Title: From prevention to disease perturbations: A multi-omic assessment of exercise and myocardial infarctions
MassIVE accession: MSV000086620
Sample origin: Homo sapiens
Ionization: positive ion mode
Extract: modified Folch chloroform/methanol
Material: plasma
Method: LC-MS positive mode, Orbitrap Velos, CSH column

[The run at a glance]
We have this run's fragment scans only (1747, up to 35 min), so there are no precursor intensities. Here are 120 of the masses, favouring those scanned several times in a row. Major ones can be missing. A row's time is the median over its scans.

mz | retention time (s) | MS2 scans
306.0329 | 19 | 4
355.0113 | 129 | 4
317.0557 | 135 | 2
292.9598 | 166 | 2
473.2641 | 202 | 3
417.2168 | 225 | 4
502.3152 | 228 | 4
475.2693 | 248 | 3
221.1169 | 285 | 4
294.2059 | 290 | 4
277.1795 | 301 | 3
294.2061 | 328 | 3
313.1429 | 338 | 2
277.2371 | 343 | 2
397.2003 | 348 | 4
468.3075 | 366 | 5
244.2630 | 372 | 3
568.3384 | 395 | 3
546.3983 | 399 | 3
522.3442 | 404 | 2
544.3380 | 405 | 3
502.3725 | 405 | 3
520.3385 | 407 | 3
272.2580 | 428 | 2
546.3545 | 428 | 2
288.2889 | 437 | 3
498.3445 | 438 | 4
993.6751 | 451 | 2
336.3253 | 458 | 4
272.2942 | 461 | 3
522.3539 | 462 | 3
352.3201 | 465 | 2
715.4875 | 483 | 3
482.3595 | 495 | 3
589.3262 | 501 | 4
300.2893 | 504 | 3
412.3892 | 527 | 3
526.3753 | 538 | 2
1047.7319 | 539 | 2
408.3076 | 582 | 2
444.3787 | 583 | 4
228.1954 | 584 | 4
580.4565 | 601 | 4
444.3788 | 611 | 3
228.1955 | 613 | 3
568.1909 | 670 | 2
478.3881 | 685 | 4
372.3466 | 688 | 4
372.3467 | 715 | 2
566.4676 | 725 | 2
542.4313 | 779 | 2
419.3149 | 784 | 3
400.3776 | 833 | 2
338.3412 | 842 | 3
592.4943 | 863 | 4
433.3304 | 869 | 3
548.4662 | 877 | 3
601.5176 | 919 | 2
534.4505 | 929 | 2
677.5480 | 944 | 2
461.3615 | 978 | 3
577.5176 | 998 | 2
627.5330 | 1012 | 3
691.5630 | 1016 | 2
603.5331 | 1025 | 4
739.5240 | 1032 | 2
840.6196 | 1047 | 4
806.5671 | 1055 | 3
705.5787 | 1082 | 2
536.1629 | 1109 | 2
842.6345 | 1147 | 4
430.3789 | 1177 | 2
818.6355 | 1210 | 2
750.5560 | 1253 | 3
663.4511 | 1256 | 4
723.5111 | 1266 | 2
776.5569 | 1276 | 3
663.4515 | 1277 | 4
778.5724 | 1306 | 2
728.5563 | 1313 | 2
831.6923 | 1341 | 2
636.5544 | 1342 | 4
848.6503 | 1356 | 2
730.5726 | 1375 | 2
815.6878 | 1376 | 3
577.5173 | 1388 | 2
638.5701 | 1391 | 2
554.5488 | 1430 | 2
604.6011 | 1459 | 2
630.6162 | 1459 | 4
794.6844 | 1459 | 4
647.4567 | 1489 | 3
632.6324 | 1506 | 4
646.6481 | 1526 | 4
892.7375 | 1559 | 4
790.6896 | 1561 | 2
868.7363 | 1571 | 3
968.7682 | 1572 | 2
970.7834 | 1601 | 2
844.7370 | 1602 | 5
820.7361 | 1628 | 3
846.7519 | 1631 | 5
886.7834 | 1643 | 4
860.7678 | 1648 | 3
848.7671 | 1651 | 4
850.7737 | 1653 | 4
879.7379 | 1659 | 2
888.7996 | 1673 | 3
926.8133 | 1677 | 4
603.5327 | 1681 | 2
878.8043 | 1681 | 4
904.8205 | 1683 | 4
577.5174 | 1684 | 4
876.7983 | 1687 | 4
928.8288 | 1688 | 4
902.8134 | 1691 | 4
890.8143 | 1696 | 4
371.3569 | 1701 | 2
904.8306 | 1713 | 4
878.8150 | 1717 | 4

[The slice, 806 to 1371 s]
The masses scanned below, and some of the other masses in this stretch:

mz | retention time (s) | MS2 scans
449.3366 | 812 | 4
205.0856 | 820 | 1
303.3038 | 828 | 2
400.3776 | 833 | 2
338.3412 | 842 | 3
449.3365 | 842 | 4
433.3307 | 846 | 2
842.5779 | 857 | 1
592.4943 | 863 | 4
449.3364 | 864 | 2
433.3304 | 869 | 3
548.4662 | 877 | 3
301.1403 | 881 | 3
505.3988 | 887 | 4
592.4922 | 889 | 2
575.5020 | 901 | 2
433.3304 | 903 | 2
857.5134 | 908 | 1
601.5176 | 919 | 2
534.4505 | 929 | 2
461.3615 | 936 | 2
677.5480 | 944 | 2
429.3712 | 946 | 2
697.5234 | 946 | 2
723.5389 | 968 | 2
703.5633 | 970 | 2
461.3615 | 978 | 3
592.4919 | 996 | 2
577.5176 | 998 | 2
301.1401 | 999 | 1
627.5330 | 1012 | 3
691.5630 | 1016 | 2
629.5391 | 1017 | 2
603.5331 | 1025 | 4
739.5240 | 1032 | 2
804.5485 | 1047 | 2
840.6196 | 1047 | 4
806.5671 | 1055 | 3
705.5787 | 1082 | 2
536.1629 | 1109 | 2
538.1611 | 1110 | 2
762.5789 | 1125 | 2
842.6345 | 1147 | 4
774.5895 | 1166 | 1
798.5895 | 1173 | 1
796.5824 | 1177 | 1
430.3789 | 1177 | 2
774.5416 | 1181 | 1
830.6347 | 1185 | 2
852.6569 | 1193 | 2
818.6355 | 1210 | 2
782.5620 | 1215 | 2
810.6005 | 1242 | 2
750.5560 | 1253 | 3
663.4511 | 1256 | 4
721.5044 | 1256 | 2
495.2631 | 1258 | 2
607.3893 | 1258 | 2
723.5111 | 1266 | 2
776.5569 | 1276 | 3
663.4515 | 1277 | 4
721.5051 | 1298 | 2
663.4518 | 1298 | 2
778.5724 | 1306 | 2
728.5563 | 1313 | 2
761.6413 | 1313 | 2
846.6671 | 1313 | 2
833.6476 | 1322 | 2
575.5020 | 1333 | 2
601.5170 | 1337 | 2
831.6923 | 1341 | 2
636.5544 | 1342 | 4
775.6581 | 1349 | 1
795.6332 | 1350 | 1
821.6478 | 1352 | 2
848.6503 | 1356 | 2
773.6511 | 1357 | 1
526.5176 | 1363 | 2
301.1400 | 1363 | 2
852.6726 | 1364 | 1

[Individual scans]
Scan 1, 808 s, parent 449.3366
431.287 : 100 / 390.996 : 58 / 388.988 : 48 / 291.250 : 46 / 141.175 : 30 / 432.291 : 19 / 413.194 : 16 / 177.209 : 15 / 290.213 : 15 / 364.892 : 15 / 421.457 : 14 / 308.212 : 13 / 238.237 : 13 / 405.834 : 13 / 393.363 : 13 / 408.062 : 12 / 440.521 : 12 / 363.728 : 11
Best ion formula, uncertain: C26H45N2O4+. This scan alone may not settle the call. Some main peaks are unassigned, so the spectrum may be mixed.

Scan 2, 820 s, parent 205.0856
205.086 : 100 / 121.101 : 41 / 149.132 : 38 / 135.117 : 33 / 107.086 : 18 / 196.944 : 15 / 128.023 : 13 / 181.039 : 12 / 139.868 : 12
Composition C12H13O3+; not identified further. This scan alone may not settle the call.

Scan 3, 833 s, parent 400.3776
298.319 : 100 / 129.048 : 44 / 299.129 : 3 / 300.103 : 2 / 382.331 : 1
Composition C24H50NO3+; not identified further. This scan alone may not settle the call. Some main peaks are unassigned, so the spectrum may be mixed.

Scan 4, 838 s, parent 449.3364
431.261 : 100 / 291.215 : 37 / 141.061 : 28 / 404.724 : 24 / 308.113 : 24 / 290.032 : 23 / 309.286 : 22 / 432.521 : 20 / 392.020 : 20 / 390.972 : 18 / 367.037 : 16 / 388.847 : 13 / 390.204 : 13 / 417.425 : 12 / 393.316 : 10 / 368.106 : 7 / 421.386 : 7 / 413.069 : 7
Best ion formula, uncertain: C26H45N2O4+. This scan alone may not settle the call. Some main peaks are unassigned, so the spectrum may be mixed.

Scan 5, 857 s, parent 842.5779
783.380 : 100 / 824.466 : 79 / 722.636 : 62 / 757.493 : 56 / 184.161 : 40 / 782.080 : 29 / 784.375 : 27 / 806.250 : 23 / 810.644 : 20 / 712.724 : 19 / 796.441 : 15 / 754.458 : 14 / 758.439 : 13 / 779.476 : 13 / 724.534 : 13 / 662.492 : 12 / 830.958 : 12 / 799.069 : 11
Best ion formula, uncertain: C50H76N5O6+. Another ion of the same compound would help confirm this.

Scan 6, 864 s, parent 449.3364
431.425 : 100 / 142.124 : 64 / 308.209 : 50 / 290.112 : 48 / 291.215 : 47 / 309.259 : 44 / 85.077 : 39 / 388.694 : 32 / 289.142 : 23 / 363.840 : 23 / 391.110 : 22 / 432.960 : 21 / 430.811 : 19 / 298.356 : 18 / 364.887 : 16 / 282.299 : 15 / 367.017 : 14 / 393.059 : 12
Best ion formula, uncertain: C26H45N2O4+. This scan alone may not settle the call. Some main peaks are unassigned, so the spectrum may be mixed.

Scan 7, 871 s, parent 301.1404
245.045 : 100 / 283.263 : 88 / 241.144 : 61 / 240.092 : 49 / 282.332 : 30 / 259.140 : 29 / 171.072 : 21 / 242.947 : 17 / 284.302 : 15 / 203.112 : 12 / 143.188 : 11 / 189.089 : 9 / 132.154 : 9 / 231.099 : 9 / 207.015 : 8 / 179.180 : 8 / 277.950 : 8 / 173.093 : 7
Best ion formula, uncertain: C16H22NaO4+. This scan alone may not settle the call.

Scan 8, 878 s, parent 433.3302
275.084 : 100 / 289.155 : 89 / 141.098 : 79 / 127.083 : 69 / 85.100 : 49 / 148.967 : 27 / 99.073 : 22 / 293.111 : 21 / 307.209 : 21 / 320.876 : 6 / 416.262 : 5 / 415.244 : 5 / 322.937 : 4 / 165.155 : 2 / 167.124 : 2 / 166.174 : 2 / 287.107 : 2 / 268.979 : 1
Best ion formula, uncertain: C27H45O4+. This scan alone may not settle the call. Some main peaks are unassigned, so the spectrum may be mixed.

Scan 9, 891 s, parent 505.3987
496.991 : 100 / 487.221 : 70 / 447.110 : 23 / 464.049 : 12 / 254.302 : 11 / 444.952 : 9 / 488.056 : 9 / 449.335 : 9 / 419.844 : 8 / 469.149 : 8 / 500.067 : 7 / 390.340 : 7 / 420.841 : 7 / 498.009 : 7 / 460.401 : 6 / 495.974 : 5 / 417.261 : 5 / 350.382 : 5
Best ion formula, uncertain: C30H53N2O4+. This scan alone may not settle the call. Some main peaks are unassigned, so the spectrum may be mixed.

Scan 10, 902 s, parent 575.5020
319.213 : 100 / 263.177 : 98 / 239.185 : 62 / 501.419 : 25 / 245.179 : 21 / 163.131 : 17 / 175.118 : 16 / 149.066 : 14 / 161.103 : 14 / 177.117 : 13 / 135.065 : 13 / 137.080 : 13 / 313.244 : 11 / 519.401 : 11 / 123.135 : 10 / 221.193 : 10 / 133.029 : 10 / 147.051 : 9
Best ion formula, uncertain: C37H67O4+. This scan alone may not settle the call. Some main peaks are unassigned, so the spectrum may be mixed.

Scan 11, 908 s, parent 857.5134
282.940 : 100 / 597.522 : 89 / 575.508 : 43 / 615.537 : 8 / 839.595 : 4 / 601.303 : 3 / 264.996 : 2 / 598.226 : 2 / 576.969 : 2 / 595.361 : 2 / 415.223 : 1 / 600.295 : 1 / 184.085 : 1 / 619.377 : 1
Best ion formula, uncertain: C43H79NaO13P+. This scan alone may not settle the call.

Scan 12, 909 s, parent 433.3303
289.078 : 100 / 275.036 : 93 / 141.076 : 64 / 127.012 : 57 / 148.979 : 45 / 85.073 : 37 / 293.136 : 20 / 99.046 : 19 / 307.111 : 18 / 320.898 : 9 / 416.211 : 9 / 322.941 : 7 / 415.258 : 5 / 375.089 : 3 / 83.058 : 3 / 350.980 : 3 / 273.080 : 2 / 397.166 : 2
Best ion formula, uncertain: C27H45O4+. This scan alone may not settle the call. Some main peaks are unassigned, so the spectrum may be mixed.

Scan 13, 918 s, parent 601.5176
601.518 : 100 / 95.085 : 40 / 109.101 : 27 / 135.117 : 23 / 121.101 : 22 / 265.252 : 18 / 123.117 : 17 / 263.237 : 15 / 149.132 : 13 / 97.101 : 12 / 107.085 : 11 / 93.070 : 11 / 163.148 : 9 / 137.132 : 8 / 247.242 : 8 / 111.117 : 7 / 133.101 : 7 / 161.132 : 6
C39H69O4+; most likely C39H70O5 as [M+H-H2O]+. No structure assigned.
Peak formulas, by exact mass:
- 93.070 C7H9+
- 95.085 C7H11+
- 97.101 C7H13+
- 107.085 C8H11+
- 109.101 C8H13+
- 111.117 C8H15+
- 121.101 C9H13+
- 123.117 C9H15+
- 133.101 C10H13+
- 135.117 C10H15+
- 137.132 C10H17+
- 149.132 C11H17+
- 161.132 C12H17+
- 163.148 C12H19+
- 247.242 C18H31+
- 263.237 C18H31O+
- 265.252 C18H33O+
- 601.518 C39H69O4+ (precursor)

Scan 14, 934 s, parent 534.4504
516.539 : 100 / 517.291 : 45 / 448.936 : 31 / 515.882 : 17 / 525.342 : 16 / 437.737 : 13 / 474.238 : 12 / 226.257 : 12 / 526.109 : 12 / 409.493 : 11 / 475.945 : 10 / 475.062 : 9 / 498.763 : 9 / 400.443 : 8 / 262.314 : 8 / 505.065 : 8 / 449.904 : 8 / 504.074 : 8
Best ion formula, uncertain: C33H60NO4+. This scan alone may not settle the call. Some main peaks are unassigned, so the spectrum may be mixed.

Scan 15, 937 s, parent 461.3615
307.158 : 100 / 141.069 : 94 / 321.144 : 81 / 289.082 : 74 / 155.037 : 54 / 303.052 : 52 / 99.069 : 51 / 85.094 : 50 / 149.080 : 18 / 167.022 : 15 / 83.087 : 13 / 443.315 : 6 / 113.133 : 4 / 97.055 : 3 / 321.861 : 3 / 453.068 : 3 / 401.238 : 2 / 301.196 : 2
Best ion formula, uncertain: C29H49O4+. This scan alone may not settle the call. Some main peaks are unassigned, so the spectrum may be mixed.

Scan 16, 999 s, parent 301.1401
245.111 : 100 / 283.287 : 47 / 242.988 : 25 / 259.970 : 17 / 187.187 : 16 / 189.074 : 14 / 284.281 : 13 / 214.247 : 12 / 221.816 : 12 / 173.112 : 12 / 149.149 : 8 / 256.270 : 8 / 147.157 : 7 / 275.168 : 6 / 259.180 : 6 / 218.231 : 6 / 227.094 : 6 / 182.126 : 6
Best ion formula, uncertain: C16H22NaO4+.

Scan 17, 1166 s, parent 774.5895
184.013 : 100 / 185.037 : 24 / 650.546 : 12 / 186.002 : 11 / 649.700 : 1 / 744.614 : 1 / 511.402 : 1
Best ion formula, uncertain: C43H83NO8P+.

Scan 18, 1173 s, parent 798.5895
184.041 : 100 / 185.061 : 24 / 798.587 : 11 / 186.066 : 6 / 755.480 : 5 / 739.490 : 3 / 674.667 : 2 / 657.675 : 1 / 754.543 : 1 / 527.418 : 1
Best ion formula, uncertain: C45H83NO8P+. The selected precursor is its M+2 isotope peak.

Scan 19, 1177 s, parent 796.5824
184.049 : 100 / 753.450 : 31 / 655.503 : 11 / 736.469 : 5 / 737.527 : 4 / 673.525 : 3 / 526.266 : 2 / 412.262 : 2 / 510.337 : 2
Best ion formula, uncertain: C45H83NO8P+. Likely class: Glycerophospholipids. This scan alone may not settle the call.
Peak formulas, by exact mass:
- 655.503 C38H72O6P+

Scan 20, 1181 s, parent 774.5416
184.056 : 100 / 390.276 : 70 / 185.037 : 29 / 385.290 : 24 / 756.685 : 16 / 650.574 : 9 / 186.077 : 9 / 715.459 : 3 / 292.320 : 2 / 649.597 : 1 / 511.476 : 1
Best ion formula, uncertain: C45H77NO7P+.

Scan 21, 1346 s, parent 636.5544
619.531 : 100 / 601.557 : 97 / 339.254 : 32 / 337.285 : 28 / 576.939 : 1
C39H74NO5+; most likely C39H70O5 as [M+NH4]+. No structure assigned. Likely class: Glycerolipids.
Peak formulas, by exact mass:
- 339.254 C20H35O4+
- 619.531 C39H71O5+ (NH3 lost)

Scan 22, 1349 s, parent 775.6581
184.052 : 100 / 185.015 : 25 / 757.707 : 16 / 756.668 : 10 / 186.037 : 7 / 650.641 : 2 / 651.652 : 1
Tentatively the lipid SM 39:1;O2 (C44H89N2O6P, [M+H]+). The selected precursor is its M+2 isotope peak.

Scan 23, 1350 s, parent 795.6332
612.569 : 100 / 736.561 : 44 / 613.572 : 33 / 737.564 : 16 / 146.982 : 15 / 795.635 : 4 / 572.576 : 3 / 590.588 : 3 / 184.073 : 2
C44H89N2NaO6P+; most likely C44H89N2O6P as [M+Na]+. No structure assigned. Likely class: Sphingolipids.
Peak formulas, by exact mass:
- 146.982 C2H5NaO4P+
- 736.561 C41H80NNaO6P+ (C3H9N lost)
- 795.635 C44H89N2NaO6P+ (precursor)

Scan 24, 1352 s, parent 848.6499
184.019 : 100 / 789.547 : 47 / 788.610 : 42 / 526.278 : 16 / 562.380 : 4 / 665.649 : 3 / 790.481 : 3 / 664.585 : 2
Best ion formula, uncertain: C50H91NO7P+. This scan alone may not settle the call. Some main peaks are unassigned, so the spectrum may be mixed.

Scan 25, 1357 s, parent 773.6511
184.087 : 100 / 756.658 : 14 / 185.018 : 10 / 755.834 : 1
Best ion formula, uncertain: C44H90N2O6P+. This scan alone may not settle the call.

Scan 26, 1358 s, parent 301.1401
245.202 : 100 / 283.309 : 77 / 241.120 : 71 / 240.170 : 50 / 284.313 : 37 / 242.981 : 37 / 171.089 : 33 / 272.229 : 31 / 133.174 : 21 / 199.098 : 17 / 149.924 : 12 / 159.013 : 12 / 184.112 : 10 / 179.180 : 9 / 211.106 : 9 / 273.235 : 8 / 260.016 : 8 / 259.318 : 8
Best ion formula, uncertain: C16H22NaO4+. This scan alone may not settle the call.

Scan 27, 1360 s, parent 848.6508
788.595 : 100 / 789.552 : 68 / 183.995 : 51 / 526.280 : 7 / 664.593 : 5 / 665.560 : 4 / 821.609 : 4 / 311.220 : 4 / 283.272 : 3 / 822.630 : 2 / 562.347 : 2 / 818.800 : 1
C50H91NO7P+; most likely C50H90NO7P as [M+H]+. No structure assigned. This scan alone may not settle the call.
Peak formulas, by exact mass:
- 788.595 C47H83NO6P+ (C3H8O lost)

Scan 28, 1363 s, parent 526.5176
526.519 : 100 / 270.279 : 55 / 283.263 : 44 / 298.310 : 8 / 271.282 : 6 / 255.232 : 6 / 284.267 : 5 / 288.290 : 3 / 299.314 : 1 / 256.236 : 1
Composition C33H68NO3+; not identified further. This scan alone may not settle the call.
Peak formulas, by exact mass:
- 255.232 C16H31O2+
- 270.279 C17H36NO+
- 283.263 C18H35O2+
- 288.290 C17H38NO2+
- 298.310 C19H40NO+
- 526.519 C33H68NO3+ (precursor)

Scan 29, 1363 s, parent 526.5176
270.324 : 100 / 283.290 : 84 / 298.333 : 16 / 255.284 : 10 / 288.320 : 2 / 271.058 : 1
Composition C33H68NO3+; not identified further. This scan alone may not settle the call.

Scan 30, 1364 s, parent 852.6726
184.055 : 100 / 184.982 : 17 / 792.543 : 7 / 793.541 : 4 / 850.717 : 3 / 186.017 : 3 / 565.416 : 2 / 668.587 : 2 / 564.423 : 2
Best ion formula, uncertain: C50H93NO7P+. The selected precursor is its M+2 isotope peak.

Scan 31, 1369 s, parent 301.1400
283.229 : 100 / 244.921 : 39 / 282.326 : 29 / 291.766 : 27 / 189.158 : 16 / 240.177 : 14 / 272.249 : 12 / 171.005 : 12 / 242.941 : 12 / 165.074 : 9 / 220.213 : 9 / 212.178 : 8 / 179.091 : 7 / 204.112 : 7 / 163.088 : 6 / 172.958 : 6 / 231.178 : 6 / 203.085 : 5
Best ion formula, uncertain: C16H22NaO4+. This scan alone may not settle the call.

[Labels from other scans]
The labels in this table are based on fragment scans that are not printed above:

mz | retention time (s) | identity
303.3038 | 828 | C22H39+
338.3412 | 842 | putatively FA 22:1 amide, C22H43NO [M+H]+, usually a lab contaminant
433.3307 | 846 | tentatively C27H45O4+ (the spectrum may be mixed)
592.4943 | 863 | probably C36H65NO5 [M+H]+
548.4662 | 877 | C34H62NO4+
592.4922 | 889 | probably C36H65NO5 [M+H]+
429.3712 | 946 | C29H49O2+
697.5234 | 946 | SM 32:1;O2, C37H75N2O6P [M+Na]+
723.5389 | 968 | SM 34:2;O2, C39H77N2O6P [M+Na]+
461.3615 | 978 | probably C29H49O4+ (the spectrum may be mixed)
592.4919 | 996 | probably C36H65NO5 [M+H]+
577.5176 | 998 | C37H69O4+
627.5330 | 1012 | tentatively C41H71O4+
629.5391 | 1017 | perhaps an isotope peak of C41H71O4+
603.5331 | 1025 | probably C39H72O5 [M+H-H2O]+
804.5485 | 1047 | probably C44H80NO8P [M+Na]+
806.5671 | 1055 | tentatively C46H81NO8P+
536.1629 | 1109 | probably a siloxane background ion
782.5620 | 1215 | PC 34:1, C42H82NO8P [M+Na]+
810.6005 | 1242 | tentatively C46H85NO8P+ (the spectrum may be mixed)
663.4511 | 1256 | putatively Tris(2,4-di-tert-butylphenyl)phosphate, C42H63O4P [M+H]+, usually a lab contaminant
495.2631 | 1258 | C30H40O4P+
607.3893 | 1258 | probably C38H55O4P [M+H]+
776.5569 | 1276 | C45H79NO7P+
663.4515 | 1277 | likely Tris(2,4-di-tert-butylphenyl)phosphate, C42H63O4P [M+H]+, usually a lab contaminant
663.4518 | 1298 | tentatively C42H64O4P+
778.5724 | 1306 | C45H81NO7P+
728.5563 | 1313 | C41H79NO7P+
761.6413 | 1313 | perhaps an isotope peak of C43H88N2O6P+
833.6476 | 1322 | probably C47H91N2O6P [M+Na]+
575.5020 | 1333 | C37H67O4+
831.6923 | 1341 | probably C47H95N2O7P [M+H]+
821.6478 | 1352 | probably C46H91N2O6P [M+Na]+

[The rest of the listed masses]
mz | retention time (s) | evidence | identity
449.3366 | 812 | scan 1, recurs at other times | tentatively C26H45N2O4+ (the spectrum may be mixed) (perhaps background, or a peak's tail)
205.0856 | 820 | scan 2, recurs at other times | probably C12H13O3+ (perhaps background, or a peak's tail)
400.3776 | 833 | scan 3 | probably C24H50NO3+ (the spectrum may be mixed)
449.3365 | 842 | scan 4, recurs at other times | tentatively C26H45N2O4+ (the spectrum may be mixed) (perhaps background, or a peak's tail)
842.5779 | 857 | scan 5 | tentatively C50H76N5O6+
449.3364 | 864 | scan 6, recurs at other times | tentatively C26H45N2O4+ (the spectrum may be mixed) (perhaps background, or a peak's tail)
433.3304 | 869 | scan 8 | tentatively C27H45O4+ (the spectrum may be mixed)
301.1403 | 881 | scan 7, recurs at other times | tentatively C16H22NaO4+ (perhaps background, or a peak's tail)
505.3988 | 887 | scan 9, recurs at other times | tentatively C30H53N2O4+ (the spectrum may be mixed) (perhaps background, or a peak's tail)
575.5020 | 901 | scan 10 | tentatively C37H67O4+ (the spectrum may be mixed)
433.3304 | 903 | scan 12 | tentatively C27H45O4+ (the spectrum may be mixed)
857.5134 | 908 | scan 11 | tentatively C43H79NaO13P+
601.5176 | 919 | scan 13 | probably C39H70O5 [M+H-H2O]+
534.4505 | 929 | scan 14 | tentatively C33H60NO4+ (the spectrum may be mixed)
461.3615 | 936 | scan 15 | tentatively C29H49O4+ (the spectrum may be mixed)
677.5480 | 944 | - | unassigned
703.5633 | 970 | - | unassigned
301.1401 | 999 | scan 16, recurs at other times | tentatively C16H22NaO4+ (perhaps background, or a peak's tail)
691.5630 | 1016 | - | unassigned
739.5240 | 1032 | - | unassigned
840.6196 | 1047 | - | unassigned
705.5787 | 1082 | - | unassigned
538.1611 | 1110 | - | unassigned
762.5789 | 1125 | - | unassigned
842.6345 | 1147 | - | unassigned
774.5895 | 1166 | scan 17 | perhaps an isotope peak of C43H83NO8P+
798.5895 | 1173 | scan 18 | perhaps an isotope peak of C45H83NO8P+
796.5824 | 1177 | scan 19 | tentatively C45H83NO8P+
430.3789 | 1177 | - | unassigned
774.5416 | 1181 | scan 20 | tentatively C45H77NO7P+
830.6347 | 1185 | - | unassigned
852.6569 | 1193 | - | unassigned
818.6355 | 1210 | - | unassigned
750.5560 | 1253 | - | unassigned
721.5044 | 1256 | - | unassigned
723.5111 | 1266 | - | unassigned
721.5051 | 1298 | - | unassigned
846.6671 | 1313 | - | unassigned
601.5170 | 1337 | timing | probably [M+H-H2O]+ of the molecule that gives 636.5544 (C39H70O5)
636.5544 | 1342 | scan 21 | probably C39H70O5 [M+NH4]+
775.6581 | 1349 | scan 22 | perhaps an isotope peak of C44H90N2O6P+
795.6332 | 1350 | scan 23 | probably C44H89N2O6P [M+Na]+
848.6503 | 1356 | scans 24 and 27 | probably C50H90NO7P [M+H]+
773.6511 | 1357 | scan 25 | tentatively C44H90N2O6P+
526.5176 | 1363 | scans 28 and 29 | probably C33H68NO3+
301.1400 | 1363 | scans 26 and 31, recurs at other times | tentatively C16H22NaO4+ (perhaps background, or a peak's tail)
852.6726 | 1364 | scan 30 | perhaps an isotope peak of C50H93NO7P+

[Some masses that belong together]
- At 1342 s, 2 masses probably come from one molecule, C39H70O5: 636.5544 [M+NH4]+ and 601.5170 [M+H-H2O]+.